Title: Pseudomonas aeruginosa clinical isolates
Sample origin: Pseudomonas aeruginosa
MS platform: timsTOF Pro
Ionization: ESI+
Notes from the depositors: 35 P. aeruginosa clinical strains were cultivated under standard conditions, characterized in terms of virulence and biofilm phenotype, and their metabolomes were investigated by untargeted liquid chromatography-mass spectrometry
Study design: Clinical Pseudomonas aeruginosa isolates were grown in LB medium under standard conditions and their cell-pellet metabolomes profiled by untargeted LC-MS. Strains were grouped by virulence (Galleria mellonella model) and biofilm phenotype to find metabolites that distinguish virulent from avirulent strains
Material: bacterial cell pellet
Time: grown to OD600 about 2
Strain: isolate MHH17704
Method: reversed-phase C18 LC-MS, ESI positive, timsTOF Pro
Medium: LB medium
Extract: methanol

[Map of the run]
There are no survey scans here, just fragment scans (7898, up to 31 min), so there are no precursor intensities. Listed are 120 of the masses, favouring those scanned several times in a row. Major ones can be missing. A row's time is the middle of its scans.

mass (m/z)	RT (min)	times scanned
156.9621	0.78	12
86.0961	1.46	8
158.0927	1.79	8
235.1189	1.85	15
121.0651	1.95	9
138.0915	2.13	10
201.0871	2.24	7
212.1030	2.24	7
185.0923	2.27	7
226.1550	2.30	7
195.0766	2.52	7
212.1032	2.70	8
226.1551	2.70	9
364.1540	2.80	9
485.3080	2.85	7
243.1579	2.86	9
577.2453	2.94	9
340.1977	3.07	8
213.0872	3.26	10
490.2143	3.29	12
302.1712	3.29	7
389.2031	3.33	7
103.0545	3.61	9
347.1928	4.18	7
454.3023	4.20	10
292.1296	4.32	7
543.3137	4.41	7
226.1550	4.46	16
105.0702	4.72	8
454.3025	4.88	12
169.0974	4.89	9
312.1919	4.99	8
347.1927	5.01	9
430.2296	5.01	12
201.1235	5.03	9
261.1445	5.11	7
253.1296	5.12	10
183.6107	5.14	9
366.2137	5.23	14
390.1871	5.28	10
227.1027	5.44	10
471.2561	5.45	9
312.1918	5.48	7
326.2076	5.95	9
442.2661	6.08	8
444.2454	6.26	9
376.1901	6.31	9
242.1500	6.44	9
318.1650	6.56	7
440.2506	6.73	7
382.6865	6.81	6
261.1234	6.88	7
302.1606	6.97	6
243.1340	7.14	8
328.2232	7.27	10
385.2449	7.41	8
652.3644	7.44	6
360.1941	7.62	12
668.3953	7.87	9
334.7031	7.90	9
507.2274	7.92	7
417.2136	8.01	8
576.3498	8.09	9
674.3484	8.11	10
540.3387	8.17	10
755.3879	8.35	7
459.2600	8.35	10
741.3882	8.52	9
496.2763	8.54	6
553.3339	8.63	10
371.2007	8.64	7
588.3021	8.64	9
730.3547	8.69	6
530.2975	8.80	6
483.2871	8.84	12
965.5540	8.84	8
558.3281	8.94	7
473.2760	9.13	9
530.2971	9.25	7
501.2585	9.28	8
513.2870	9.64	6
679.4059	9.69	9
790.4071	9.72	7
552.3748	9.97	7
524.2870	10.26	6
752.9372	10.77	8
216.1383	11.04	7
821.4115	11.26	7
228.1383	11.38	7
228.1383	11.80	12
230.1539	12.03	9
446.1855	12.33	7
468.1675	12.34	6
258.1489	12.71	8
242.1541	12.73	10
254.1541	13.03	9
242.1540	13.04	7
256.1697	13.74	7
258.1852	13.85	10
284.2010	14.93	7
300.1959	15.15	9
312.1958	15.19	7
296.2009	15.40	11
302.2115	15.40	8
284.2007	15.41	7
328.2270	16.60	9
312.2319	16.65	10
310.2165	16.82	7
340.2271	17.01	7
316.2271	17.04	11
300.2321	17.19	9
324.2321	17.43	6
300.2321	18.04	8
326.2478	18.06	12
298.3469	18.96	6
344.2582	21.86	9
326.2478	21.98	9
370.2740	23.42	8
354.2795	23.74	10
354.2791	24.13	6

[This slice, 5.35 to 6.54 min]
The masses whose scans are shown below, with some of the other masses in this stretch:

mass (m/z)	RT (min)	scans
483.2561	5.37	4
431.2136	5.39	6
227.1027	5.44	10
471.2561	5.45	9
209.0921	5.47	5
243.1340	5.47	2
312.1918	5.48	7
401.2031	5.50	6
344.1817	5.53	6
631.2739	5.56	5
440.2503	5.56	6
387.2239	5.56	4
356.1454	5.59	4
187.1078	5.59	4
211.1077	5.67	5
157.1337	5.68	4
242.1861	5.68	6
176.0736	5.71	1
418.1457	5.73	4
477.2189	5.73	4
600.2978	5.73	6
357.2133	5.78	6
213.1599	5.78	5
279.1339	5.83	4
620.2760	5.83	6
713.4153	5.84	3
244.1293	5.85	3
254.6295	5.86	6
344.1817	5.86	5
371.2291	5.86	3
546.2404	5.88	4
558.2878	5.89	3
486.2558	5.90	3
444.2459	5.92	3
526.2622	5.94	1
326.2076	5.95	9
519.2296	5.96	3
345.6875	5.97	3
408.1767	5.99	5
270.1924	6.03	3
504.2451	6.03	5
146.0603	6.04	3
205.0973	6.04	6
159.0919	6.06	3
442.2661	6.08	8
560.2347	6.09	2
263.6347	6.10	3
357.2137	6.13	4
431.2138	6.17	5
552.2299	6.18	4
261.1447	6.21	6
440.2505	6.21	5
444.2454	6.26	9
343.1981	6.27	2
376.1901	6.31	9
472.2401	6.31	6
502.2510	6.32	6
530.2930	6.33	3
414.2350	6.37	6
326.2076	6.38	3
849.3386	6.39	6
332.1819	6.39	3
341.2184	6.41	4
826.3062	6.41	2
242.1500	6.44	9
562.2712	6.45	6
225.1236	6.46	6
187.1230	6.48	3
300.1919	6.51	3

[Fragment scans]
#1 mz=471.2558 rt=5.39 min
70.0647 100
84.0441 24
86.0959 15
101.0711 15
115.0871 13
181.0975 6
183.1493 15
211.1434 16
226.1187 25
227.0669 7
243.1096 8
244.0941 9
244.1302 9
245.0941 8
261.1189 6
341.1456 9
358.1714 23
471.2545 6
Likely formula C20H34N6O7 ([M+H]+, ion C20H35N6O7+). Class: Polypeptides.
Fragment ions:
- 471.2545: precursor
- 358.1714: C14H24N5O6+
- 341.1456: C14H21N4O6+
- 261.1189: C9H17N4O5+
- 244.1302: C10H18N3O4+
- 243.1096: C9H15N4O4+
- 227.0669: C9H11N2O5+
- 226.1187: C10H16N3O3+
- 211.1434: C9H17N5O+•
- 183.1493: C10H19N2O+
- 181.0975: C9H13N2O2+
- 115.0871: C5H11N2O+
- 101.0711: C4H9N2O+
- 86.0959: C5H12N+
- 84.0441: C4H6NO+
- 70.0647: C4H8N+

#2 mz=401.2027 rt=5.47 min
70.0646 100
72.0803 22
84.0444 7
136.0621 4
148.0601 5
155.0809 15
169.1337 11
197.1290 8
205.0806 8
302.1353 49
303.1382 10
Likely formula C17H28N4O7 ([M+H]+, ion C17H29N4O7+). Class: Polypeptides.
Fragment ions:
- 302.1353: C12H20N3O6+
- 197.1290: C10H17N2O2+
- 169.1337: C9H17N2O+
- 155.0809: C7H11N2O2+
- 148.0601: C5H10NO4+
- 84.0444: C4H6NO+
- 72.0803: C4H10N+
- 70.0646: C4H8N+
Chance of each structure for C17H28N4O7 [M+H]+:
- CC(C)C(N)C(=O)N1CCCC1C(=O)NCC(=O)NC(CCC(=O)O)C(=O)O (in silico) (0.20)
- something else (0.80)

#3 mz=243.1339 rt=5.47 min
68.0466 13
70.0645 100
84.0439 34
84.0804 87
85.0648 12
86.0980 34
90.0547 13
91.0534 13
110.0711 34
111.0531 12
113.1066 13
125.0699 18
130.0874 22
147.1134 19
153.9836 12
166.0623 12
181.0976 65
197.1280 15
Composition C11H19N2O4+; not identified further.
Fragment ions:
- 197.1280: C10H17N2O2+
- 181.0976: C9H13N2O2+
- 166.0623: C9H10O3+•
- 147.1134: C6H15N2O2+
- 130.0874: C6H12NO2+
- 113.1066: C6H13N2+
- 91.0534: C7H7+
- 90.0547: C3H8NO2+
- 85.0648: C5H9O+
- 84.0804: C5H10N+
- 84.0439: C4H6NO+
- 70.0645: C4H8N+

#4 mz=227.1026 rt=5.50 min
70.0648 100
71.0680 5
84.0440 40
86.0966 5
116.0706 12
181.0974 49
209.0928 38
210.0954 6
Composition C10H15N2O4+; not identified further. Class: Carboxylic acids and derivatives.
Fragment ions:
- 209.0928: C10H13N2O3+
- 181.0974: C9H13N2O2+
- 116.0706: C5H10NO2+
- 86.0966: C5H12N+
- 84.0440: C4H6NO+
- 70.0648: C4H8N+

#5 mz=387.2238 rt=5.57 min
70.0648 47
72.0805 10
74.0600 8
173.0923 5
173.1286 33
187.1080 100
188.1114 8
Likely formula C17H30N4O6 ([M+H]+, ion C17H31N4O6+).
Fragment ions:
- 187.1080: C8H15N2O3+
- 173.1286: C8H17N2O2+
- 173.0923: C7H13N2O3+
- 74.0600: C3H8NO+
- 72.0805: C4H10N+
- 70.0648: C4H8N+
Chance of each structure for C17H30N4O6 [M+H]+:
- CC(NC(=O)C1CCCN1C(=O)C(NC(=O)C(N)C(C)O)C(C)C)C(=O)O (in silico) (0.21)
- something else (0.79)

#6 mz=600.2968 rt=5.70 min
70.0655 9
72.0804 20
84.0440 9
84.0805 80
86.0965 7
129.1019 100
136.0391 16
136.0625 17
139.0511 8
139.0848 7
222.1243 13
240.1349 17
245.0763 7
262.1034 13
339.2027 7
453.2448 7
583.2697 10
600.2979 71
Likely formula C25H41N7O10 ([M+H]+, ion C25H42N7O10+). Class: Peptidomimetics.
Fragment ions:
- 600.2979: precursor
- 262.1034: C9H16N3O6+
- 245.0763: C9H13N2O6+
- 240.1349: C11H18N3O3+
- 222.1243: C11H16N3O2+
- 139.0511: C6H7N2O2+
- 136.0625: C5H6N5+
- 136.0391: C7H6NO2+
- 129.1019: C6H13N2O+
- 86.0965: C5H12N+
- 84.0805: C5H10N+
- 84.0440: C4H6NO+
- 72.0804: C4H10N+
- 70.0655: C4H8N+
Chance of each structure for C25H41N7O10 [M+H]+:
- CC(C)C(NC(=O)C(CCCCN)NC(=O)C1CCC(=O)N1)C(=O)NC(CC(N)=O)C(=O)NC(CCC(=O)O)C(=O)O (in silico) (0.18)
- something else (0.82)

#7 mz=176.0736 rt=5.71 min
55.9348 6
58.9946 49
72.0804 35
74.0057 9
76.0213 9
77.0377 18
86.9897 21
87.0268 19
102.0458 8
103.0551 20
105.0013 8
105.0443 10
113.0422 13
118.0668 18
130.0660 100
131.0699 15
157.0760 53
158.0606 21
Likely formula C7H13NO2S ([M+H]+, ion C7H14NO2S+).

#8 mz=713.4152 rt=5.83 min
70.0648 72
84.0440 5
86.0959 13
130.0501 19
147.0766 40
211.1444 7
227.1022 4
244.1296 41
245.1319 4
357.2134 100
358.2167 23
The ion at 357.2134 would be the monomer if this is a proton-bound dimer. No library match. Formula: undetermined. Fragments with one fitting formula: 147.0766 C5H11N2O3+, 130.0501 C5H8NO3+, 70.0648 C4H8N+.

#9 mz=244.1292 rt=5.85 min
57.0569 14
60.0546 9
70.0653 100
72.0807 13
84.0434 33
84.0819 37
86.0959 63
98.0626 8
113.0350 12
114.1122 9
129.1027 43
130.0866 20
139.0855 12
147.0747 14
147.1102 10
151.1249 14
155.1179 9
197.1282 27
Tentative composition C10H18N3O4+. Class: Carboxylic acids and derivatives.
Fragment ions:
- 155.1179: C8H15N2O+
- 130.0866: C6H12NO2+
- 129.1027: C6H13N2O+
- 113.0350: C4H5N2O2+
- 86.0959: C5H12N+
- 72.0807: C4H10N+
- 70.0653: C4H8N+
Chance of each structure for C10H17N3O4 [M+H]+:
- Pro-Gln, NC(=O)CCC(NC(=O)C1CCCN1)C(=O)O (0.14)
- Prolyl-Gamma-glutamate, NC(CCC(=O)NC(=O)C1CCCN1)C(=O)O (0.04)
- something else (0.82)

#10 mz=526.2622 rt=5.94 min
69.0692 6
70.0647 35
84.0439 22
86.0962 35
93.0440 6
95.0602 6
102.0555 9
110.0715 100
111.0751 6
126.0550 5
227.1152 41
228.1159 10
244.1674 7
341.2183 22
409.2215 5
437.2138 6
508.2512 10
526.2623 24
Likely formula C22H35N7O8 ([M+H]+, ion C22H36N7O8+). Class: Polypeptides.
Fragment ions:
- 526.2623: precursor
- 508.2512: C22H34N7O7+
- 437.2138: C19H29N6O6+
- 227.1152: C11H17NO4+•
- 126.0550: C6H8NO2+
- 110.0715: C5H8N3+
- 102.0555: C4H8NO2+
- 95.0602: C5H7N2+
- 93.0440: C5H5N2+
- 86.0962: C5H12N+
- 84.0439: C4H6NO+
- 70.0647: C4H8N+
- 69.0692: C5H9+
Chance of each structure for C22H35N7O8 [M+H]+:
- CCC(C)C(NC(=O)CNC(=O)C(N)CCC(=O)O)C(=O)NC(Cc1cnc[nH]1)C(=O)NC(C)C(=O)O (in silico) (0.10)
- CC(C)CC(NC(=O)CNC(=O)C(N)CCC(=O)O)C(=O)NC(Cc1cnc[nH]1)C(=O)NC(C)C(=O)O (0.05)
- something else (0.85)

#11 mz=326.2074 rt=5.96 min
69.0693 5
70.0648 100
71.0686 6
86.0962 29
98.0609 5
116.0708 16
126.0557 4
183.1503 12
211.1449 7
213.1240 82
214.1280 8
Tentatively Ile-Pro-Pro, CCC(C)C(N)C(=O)N1CCCC1C(=O)N1CCCC1C(=O)O or a related isomer (C16H27N3O4, [M+H]+). Class: Polypeptides.
Fragment ions:
- 213.1240: C10H17N2O3+
- 211.1449: C11H19N2O2+
- 183.1503: C10H19N2O+
- 126.0557: C6H8NO2+
- 116.0708: C5H10NO2+
- 98.0609: C5H8NO+
- 86.0962: C5H12N+
- 70.0648: C4H8N+
- 69.0693: C5H9+

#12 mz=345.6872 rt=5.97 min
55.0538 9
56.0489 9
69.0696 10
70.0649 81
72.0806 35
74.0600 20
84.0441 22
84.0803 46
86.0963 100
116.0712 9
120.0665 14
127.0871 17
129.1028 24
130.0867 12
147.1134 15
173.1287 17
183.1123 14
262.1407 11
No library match. Formula: undetermined. Fragments with one fitting formula: 130.0867 C6H12NO2+, 129.1028 C6H13N2O+, 127.0871 C6H11N2O+, 116.0712 C5H10NO2+, 86.0963 C5H12N+, 84.0441 C4H6NO+, 74.0600 C3H8NO+, 72.0806 C4H10N+, 70.0649 C4H8N+, 69.0696 C5H9+, 55.0538 C4H7+.

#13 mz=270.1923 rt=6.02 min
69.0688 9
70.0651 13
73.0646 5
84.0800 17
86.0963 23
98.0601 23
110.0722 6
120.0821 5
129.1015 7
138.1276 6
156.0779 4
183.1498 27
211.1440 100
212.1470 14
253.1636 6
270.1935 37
Tentatively cyclo(L-Leu-Arg), CC(C)CC1NC(=O)C(CCCNC(=N)N)NC1=O or a related isomer (C12H23N5O2, [M+H]+). Class: Carboxylic acids and derivatives.
Fragment ions:
- 270.1935: precursor
- 211.1440: C11H19N2O2+
- 183.1498: C10H19N2O+
- 156.0779: C6H10N3O2+
- 138.1276: C9H16N+
- 129.1015: C6H13N2O+
- 110.0722: C5H8N3+
- 98.0601: C5H8NO+
- 86.0963: C5H12N+
- 84.0800: C5H10N+
- 73.0646: C4H9O+
- 70.0651: C4H8N+
Chance of each structure for C12H23N5O2 [M+H]+:
- cyclo(L-Leu-Arg), CC(C)CC1NC(=O)C(CCCNC(=N)N)NC1=O (0.44)
- CCC(C)C1NC(=O)C(CCCNC(=N)N)NC1=O (in silico) (0.07)
- something else (0.49)

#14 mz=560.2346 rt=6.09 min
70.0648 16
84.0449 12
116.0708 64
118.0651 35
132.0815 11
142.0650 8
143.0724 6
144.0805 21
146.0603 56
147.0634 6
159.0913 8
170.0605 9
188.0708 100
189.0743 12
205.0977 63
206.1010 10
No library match. Formula: undetermined. Fragments with one fitting formula: 144.0805 C10H10N+, 142.0650 C10H8N+, 132.0815 C9H10N+, 118.0651 C8H8N+, 116.0708 C5H10NO2+, 84.0449 C4H6NO+, 70.0648 C4H8N+.

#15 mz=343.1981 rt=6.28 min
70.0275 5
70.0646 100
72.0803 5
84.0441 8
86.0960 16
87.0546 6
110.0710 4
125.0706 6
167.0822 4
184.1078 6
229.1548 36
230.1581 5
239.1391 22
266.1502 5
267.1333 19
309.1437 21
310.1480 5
Tentatively Asn-Pro-Ile, CCC(C)C(NC(=O)C1CCCN1C(=O)C(N)CC(N)=O)C(=O)O or a related isomer (C15H26N4O5, [M+H]+).
Fragment ions:
- 267.1333: C13H19N2O4+
- 266.1502: C13H20N3O3+
- 239.1391: C12H19N2O3+
- 229.1548: C11H21N2O3+
- 184.1078: C8H14N3O2+
- 167.0822: C8H11N2O2+
- 125.0706: C6H9N2O+
- 110.0710: C5H8N3+
- 87.0546: C3H7N2O+
- 86.0960: C5H12N+
- 84.0441: C4H6NO+
- 72.0803: C4H10N+
- 70.0646: C4H8N+
Chance of each structure for C15H26N4O5 [M+H]+:
- Asn-Pro-Ile, CCC(C)C(NC(=O)C1CCCN1C(=O)C(N)CC(N)=O)C(=O)O (0.14)
- Asn-Pro-Leu, CC(C)CC(NC(=O)C1CCCN1C(=O)C(N)CC(N)=O)C(=O)O (0.08)
- something else (0.78)

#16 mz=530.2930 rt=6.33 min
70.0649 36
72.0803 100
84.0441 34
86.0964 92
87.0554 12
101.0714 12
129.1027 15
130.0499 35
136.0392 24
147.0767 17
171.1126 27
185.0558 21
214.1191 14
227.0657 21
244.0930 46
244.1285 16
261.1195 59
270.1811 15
Tentatively CCC(C)C(N)C(=O)NCC(=O)NC(C(=O)NC(CC(N)=O)C(=O)NC(CCC(N)=O)C(=O)O)C(C)C or a related isomer (C22H39N7O8, [M+H]+). Class: Polypeptides.
Fragment ions:
- 270.1811: C13H24N3O3+
- 261.1195: C9H17N4O5+
- 244.1285: C8H16N6O3+•
- 244.0930: C9H14N3O5+
- 227.0657: C9H11N2O5+
- 214.1191: C9H16N3O3+
- 185.0558: C7H9N2O4+
- 171.1126: C8H15N2O2+
- 147.0767: C5H11N2O3+
- 136.0392: C7H6NO2+
- 130.0499: C5H8NO3+
- 129.1027: C6H13N2O+
- 101.0714: C4H9N2O+
- 87.0554: C3H7N2O+
- 86.0964: C5H12N+
- 84.0441: C4H6NO+
- 72.0803: C4H10N+
- 70.0649: C4H8N+
Chance of each structure for C22H39N7O8 [M+H]+:
- CCC(C)C(N)C(=O)NCC(=O)NC(C(=O)NC(CC(N)=O)C(=O)NC(CCC(N)=O)C(=O)O)C(C)C (0.31)
- something else (0.69)

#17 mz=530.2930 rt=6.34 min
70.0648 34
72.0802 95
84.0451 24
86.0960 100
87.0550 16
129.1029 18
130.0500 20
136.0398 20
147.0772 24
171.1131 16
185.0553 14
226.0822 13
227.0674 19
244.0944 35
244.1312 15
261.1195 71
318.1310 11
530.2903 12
Tentatively CCC(C)C(N)C(=O)NCC(=O)NC(C(=O)NC(CC(N)=O)C(=O)NC(CCC(N)=O)C(=O)O)C(C)C or a related isomer (C22H39N7O8, [M+H]+). Class: Polypeptides.
Fragment ions:
- 530.2903: precursor
- 261.1195: C9H17N4O5+
- 244.1312: C11H14N7+
- 244.0944: C10H10N7O+
- 226.0822: C9H12N3O4+
- 185.0553: C7H9N2O4+
- 171.1131: C8H15N2O2+
- 147.0772: C5H11N2O3+
- 136.0398: C7H6NO2+
- 130.0500: C5H8NO3+
- 129.1029: C6H13N2O+
- 87.0550: C3H7N2O+
- 86.0960: C5H12N+
- 84.0451: C4H6NO+
- 72.0802: C4H10N+
- 70.0648: C4H8N+
Chance of each structure for C22H39N7O8 [M+H]+:
- CCC(C)C(N)C(=O)NCC(=O)NC(C(=O)NC(CC(N)=O)C(=O)NC(CCC(N)=O)C(=O)O)C(C)C (0.31)
- something else (0.69)

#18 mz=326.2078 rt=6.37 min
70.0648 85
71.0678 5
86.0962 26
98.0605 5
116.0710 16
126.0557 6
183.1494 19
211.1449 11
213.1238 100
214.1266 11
Tentatively Ile-Pro-Pro, CCC(C)C(N)C(=O)N1CCCC1C(=O)N1CCCC1C(=O)O or a related isomer (C16H27N3O4, [M+H]+). Class: Polypeptides.
Fragment ions:
- 213.1238: C10H17N2O3+
- 211.1449: C11H19N2O2+
- 183.1494: C10H19N2O+
- 126.0557: C6H8NO2+
- 116.0710: C5H10NO2+
- 98.0605: C5H8NO+
- 86.0962: C5H12N+
- 70.0648: C4H8N+

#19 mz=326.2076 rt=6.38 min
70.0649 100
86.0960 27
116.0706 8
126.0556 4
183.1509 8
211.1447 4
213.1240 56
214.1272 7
Tentatively Ile-Pro-Pro, CCC(C)C(N)C(=O)N1CCCC1C(=O)N1CCCC1C(=O)O or a related isomer (C16H27N3O4, [M+H]+). Class: Polypeptides.
Fragment ions:
- 213.1240: C10H17N2O3+
- 211.1447: C11H19N2O2+
- 126.0556: C6H8NO2+
- 116.0706: C5H10NO2+
- 86.0960: C5H12N+
- 70.0649: C4H8N+

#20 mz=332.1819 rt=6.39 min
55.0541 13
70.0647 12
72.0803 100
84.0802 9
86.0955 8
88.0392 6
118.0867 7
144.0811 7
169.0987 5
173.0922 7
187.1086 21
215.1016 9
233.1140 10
Tentatively Val-Asp-Val, CC(C)C(N)C(=O)NC(CC(=O)O)C(=O)NC(C(=O)O)C(C)C or a related isomer (C14H25N3O6, [M+H]+).
Fragment ions:
- 233.1140: C9H17N2O5+
- 187.1086: C8H15N2O3+
- 173.0922: C7H13N2O3+
- 144.0811: C10H10N+
- 118.0867: C5H12NO2+
- 88.0392: C3H6NO2+
- 84.0802: C5H10N+
- 72.0803: C4H10N+
- 70.0647: C4H8N+
- 55.0541: C4H7+

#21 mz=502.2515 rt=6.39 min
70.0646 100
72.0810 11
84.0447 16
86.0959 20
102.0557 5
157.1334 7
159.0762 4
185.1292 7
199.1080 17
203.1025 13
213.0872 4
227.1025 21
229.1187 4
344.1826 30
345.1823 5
Likely formula C21H35N5O9 ([M+H]+, ion C21H36N5O9+). Class: Polypeptides. This scan alone may not settle the call.
Fragment ions:
- 345.1823: C19H25N2O4+
- 344.1826: C15H26N3O6+
- 229.1187: C10H17N2O4+
- 227.1025: C10H15N2O4+
- 213.0872: C9H13N2O4+
- 203.1025: C8H15N2O4+
- 199.1080: C9H15N2O3+
- 185.1292: C9H17N2O2+
- 159.0762: C6H11N2O3+
- 157.1334: C8H17N2O+
- 102.0557: C4H8NO2+
- 86.0959: C5H12N+
- 84.0447: C4H6NO+
- 72.0810: C4H10N+
- 70.0646: C4H8N+

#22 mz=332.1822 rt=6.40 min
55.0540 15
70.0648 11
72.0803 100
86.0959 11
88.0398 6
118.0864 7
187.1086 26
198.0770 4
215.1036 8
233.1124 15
Tentatively Val-Asp-Val, CC(C)C(N)C(=O)NC(CC(=O)O)C(=O)NC(C(=O)O)C(C)C or a related isomer (C14H25N3O6, [M+H]+).
Fragment ions:
- 215.1036: C9H15N2O4+
- 198.0770: C9H12NO4+
- 187.1086: C8H15N2O3+
- 118.0864: C5H12NO2+
- 88.0398: C3H6NO2+
- 86.0959: C5H12N+
- 72.0803: C4H10N+
- 70.0648: C4H8N+
- 55.0540: C4H7+

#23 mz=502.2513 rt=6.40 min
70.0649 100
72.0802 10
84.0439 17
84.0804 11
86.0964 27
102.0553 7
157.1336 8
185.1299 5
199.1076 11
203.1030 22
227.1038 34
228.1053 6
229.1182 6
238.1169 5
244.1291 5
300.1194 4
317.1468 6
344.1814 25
Likely formula C21H35N5O9 ([M+H]+, ion C21H36N5O9+). Class: Polypeptides. This scan alone may not settle the call.
Fragment ions:
- 344.1814: C15H26N3O6+
- 317.1468: C12H21N4O6+
- 300.1194: C12H18N3O6+
- 244.1291: C10H18N3O4+
- 229.1182: C10H17N2O4+
- 227.1038: C10H15N2O4+
- 203.1030: C8H15N2O4+
- 199.1076: C9H15N2O3+
- 157.1336: C8H17N2O+
- 102.0553: C4H8NO2+
- 86.0964: C5H12N+
- 84.0804: C5H10N+
- 84.0439: C4H6NO+
- 72.0802: C4H10N+
- 70.0649: C4H8N+

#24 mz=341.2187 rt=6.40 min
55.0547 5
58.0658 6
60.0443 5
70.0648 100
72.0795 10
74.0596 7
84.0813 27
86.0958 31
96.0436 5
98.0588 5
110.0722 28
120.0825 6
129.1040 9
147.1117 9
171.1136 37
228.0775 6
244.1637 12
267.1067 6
Tentative composition C16H29N4O4+.
Fragment ions:
- 171.1136: C8H15N2O2+
- 110.0722: C5H8N3+
- 96.0436: C5H6NO+
- 86.0958: C5H12N+
- 84.0813: C5H10N+
- 74.0596: C3H8NO+
- 70.0648: C4H8N+
- 60.0443: C2H6NO+
- 58.0658: C3H8N+
- 55.0547: C4H7+

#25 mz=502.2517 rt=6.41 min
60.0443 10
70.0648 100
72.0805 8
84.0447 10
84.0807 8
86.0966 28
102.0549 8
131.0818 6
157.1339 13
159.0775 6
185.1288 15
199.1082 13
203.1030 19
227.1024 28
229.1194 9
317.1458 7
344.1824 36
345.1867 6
Likely formula C21H35N5O9 ([M+H]+, ion C21H36N5O9+). This scan alone may not settle the call.
Fragment ions:
- 344.1824: C15H26N3O6+
- 317.1458: C12H21N4O6+
- 229.1194: C10H17N2O4+
- 227.1024: C10H15N2O4+
- 203.1030: C8H15N2O4+
- 199.1082: C9H15N2O3+
- 185.1288: C9H17N2O2+
- 159.0775: C6H11N2O3+
- 157.1339: C8H17N2O+
- 131.0818: C5H11N2O2+
- 102.0549: C4H8NO2+
- 86.0966: C5H12N+
- 84.0807: C5H10N+
- 84.0447: C4H6NO+
- 72.0805: C4H10N+
- 70.0648: C4H8N+
- 60.0443: C2H6NO+

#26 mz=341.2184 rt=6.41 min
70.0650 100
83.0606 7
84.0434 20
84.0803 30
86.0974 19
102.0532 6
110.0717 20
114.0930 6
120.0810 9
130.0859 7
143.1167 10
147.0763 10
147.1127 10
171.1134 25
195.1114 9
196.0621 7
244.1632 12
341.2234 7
Tentatively prolylprolyllysine, NCCCCC(NC(=O)C1CCCN1C(=O)C1CCCN1)C(=O)O or a related isomer (C16H28N4O4, [M+H]+).
Fragment ions:
- 171.1134: C8H15N2O2+
- 147.1127: C6H15N2O2+
- 147.0763: C5H11N2O3+
- 130.0859: C6H12NO2+
- 120.0810: C8H10N+
- 110.0717: C5H8N3+
- 86.0974: C5H12N+
- 84.0803: C5H10N+
- 83.0606: C4H7N2+
- 70.0650: C4H8N+
Chance of each structure for C16H28N4O4 [M+H]+:
- prolylprolyllysine, NCCCCC(NC(=O)C1CCCN1C(=O)C1CCCN1)C(=O)O (0.20)
- Pro-Lys-Pro, NCCCCC(NC(=O)C1CCCN1)C(=O)N1CCCC1C(=O)O (0.04)
- something else (0.76)

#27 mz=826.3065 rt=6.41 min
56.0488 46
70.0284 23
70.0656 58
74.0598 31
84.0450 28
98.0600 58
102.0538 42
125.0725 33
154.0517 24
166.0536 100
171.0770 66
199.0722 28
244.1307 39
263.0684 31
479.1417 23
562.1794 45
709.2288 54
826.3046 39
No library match. Formula: undetermined. Fragments with one fitting formula: 171.0770 C7H11N2O3+, 98.0600 C5H8NO+, 84.0450 C4H6NO+, 74.0598 C3H8NO+, 70.0656 C4H8N+, 70.0284 C3H4NO+.

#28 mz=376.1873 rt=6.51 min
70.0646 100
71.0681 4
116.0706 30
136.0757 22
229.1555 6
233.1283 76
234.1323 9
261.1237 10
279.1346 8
Likely formula C19H25N3O5 ([M+H]+, ion C19H26N3O5+).
Fragment ions:
- 279.1346: C14H19N2O4+
- 261.1237: C14H17N2O3+
- 233.1283: C13H17N2O2+
- 229.1555: C11H21N2O3+
- 136.0757: C8H10NO+
- 116.0706: C5H10NO2+
- 70.0646: C4H8N+
Chance of each structure for C19H25N3O5 [M+H]+:
- Pro-Tyr-Pro, O=C(NC(Cc1ccc(O)cc1)C(=O)N1CCCC1C(=O)O)C1CCCN1 (0.46)
- Tyr-Pro-Pro, NC(Cc1ccc(O)cc1)C(=O)N1CCCC1C(=O)N1CCCC1C(=O)O (0.06)
- something else (0.48)

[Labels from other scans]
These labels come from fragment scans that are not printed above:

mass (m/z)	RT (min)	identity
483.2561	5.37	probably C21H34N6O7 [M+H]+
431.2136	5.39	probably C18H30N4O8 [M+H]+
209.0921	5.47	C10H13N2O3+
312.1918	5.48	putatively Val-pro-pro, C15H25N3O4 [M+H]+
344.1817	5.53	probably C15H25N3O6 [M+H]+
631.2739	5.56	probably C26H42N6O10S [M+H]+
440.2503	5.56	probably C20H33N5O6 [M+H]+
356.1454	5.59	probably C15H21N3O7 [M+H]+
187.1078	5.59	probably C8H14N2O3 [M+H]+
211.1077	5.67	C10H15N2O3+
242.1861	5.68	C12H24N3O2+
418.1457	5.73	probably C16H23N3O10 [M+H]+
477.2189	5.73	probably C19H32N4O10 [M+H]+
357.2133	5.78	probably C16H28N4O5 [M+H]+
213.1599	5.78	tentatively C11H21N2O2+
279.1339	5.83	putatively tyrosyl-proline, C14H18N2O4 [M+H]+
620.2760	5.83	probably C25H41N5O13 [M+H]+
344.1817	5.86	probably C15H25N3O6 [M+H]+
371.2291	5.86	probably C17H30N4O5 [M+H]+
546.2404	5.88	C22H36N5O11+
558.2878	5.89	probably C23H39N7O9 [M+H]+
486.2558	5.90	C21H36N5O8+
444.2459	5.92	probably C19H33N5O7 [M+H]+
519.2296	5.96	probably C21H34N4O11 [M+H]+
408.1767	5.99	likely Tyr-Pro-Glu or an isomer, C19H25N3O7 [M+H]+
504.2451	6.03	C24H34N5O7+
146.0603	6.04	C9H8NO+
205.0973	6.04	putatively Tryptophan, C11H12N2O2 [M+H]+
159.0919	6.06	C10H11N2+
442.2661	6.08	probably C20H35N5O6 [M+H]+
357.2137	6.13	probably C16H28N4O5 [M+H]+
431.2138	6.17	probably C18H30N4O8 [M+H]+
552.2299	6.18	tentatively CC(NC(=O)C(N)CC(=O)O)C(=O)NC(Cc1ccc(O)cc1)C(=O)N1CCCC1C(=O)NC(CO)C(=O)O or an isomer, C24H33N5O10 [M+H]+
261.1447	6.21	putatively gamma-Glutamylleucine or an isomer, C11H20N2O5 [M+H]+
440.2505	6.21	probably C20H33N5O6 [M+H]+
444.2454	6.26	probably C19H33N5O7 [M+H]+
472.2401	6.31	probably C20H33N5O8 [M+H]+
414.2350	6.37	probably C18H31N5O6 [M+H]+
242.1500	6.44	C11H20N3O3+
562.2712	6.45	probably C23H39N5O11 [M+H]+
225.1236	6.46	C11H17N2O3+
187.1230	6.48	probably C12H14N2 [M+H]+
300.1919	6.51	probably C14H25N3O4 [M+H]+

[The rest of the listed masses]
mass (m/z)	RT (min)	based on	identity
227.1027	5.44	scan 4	C10H15N2O4+
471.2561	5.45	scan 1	probably C20H34N6O7 [M+H]+
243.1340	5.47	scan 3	C11H19N2O4+
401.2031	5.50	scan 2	probably C17H28N4O7 [M+H]+
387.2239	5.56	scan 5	probably C17H30N4O6 [M+H]+
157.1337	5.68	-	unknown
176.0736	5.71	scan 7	probably C7H13NO2S [M+H]+
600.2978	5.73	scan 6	probably C25H41N7O10 [M+H]+
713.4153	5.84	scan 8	unknown
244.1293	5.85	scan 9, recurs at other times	tentatively C10H18N3O4+ (perhaps background, or a peak's tail)
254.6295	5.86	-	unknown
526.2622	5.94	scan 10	probably C22H35N7O8 [M+H]+
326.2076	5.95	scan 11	tentatively Ile-Pro-Pro or an isomer, C16H27N3O4 [M+H]+
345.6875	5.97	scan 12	unknown
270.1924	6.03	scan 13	tentatively cyclo(L-Leu-Arg) or an isomer, C12H23N5O2 [M+H]+
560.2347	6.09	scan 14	unknown
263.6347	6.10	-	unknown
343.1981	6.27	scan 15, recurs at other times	tentatively Asn-Pro-Ile or an isomer, C15H26N4O5 [M+H]+ (perhaps background, or a peak's tail)
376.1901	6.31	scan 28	probably C19H25N3O5 [M+H]+
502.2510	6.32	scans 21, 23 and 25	probably C21H35N5O9 [M+H]+
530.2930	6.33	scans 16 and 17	tentatively CCC(C)C(N)C(=O)NCC(=O)NC(C(=O)NC(CC(N)=O)C(=O)NC(CCC(N)=O)C(=O)O)C(C)C or an isomer, C22H39N7O8 [M+H]+
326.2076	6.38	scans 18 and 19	tentatively Ile-Pro-Pro or an isomer, C16H27N3O4 [M+H]+
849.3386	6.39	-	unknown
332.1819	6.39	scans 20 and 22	tentatively Val-Asp-Val or an isomer, C14H25N3O6 [M+H]+
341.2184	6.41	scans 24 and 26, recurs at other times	tentatively prolylprolyllysine or an isomer, C16H28N4O4 [M+H]+ (perhaps background, or a peak's tail)
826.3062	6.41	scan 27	unknown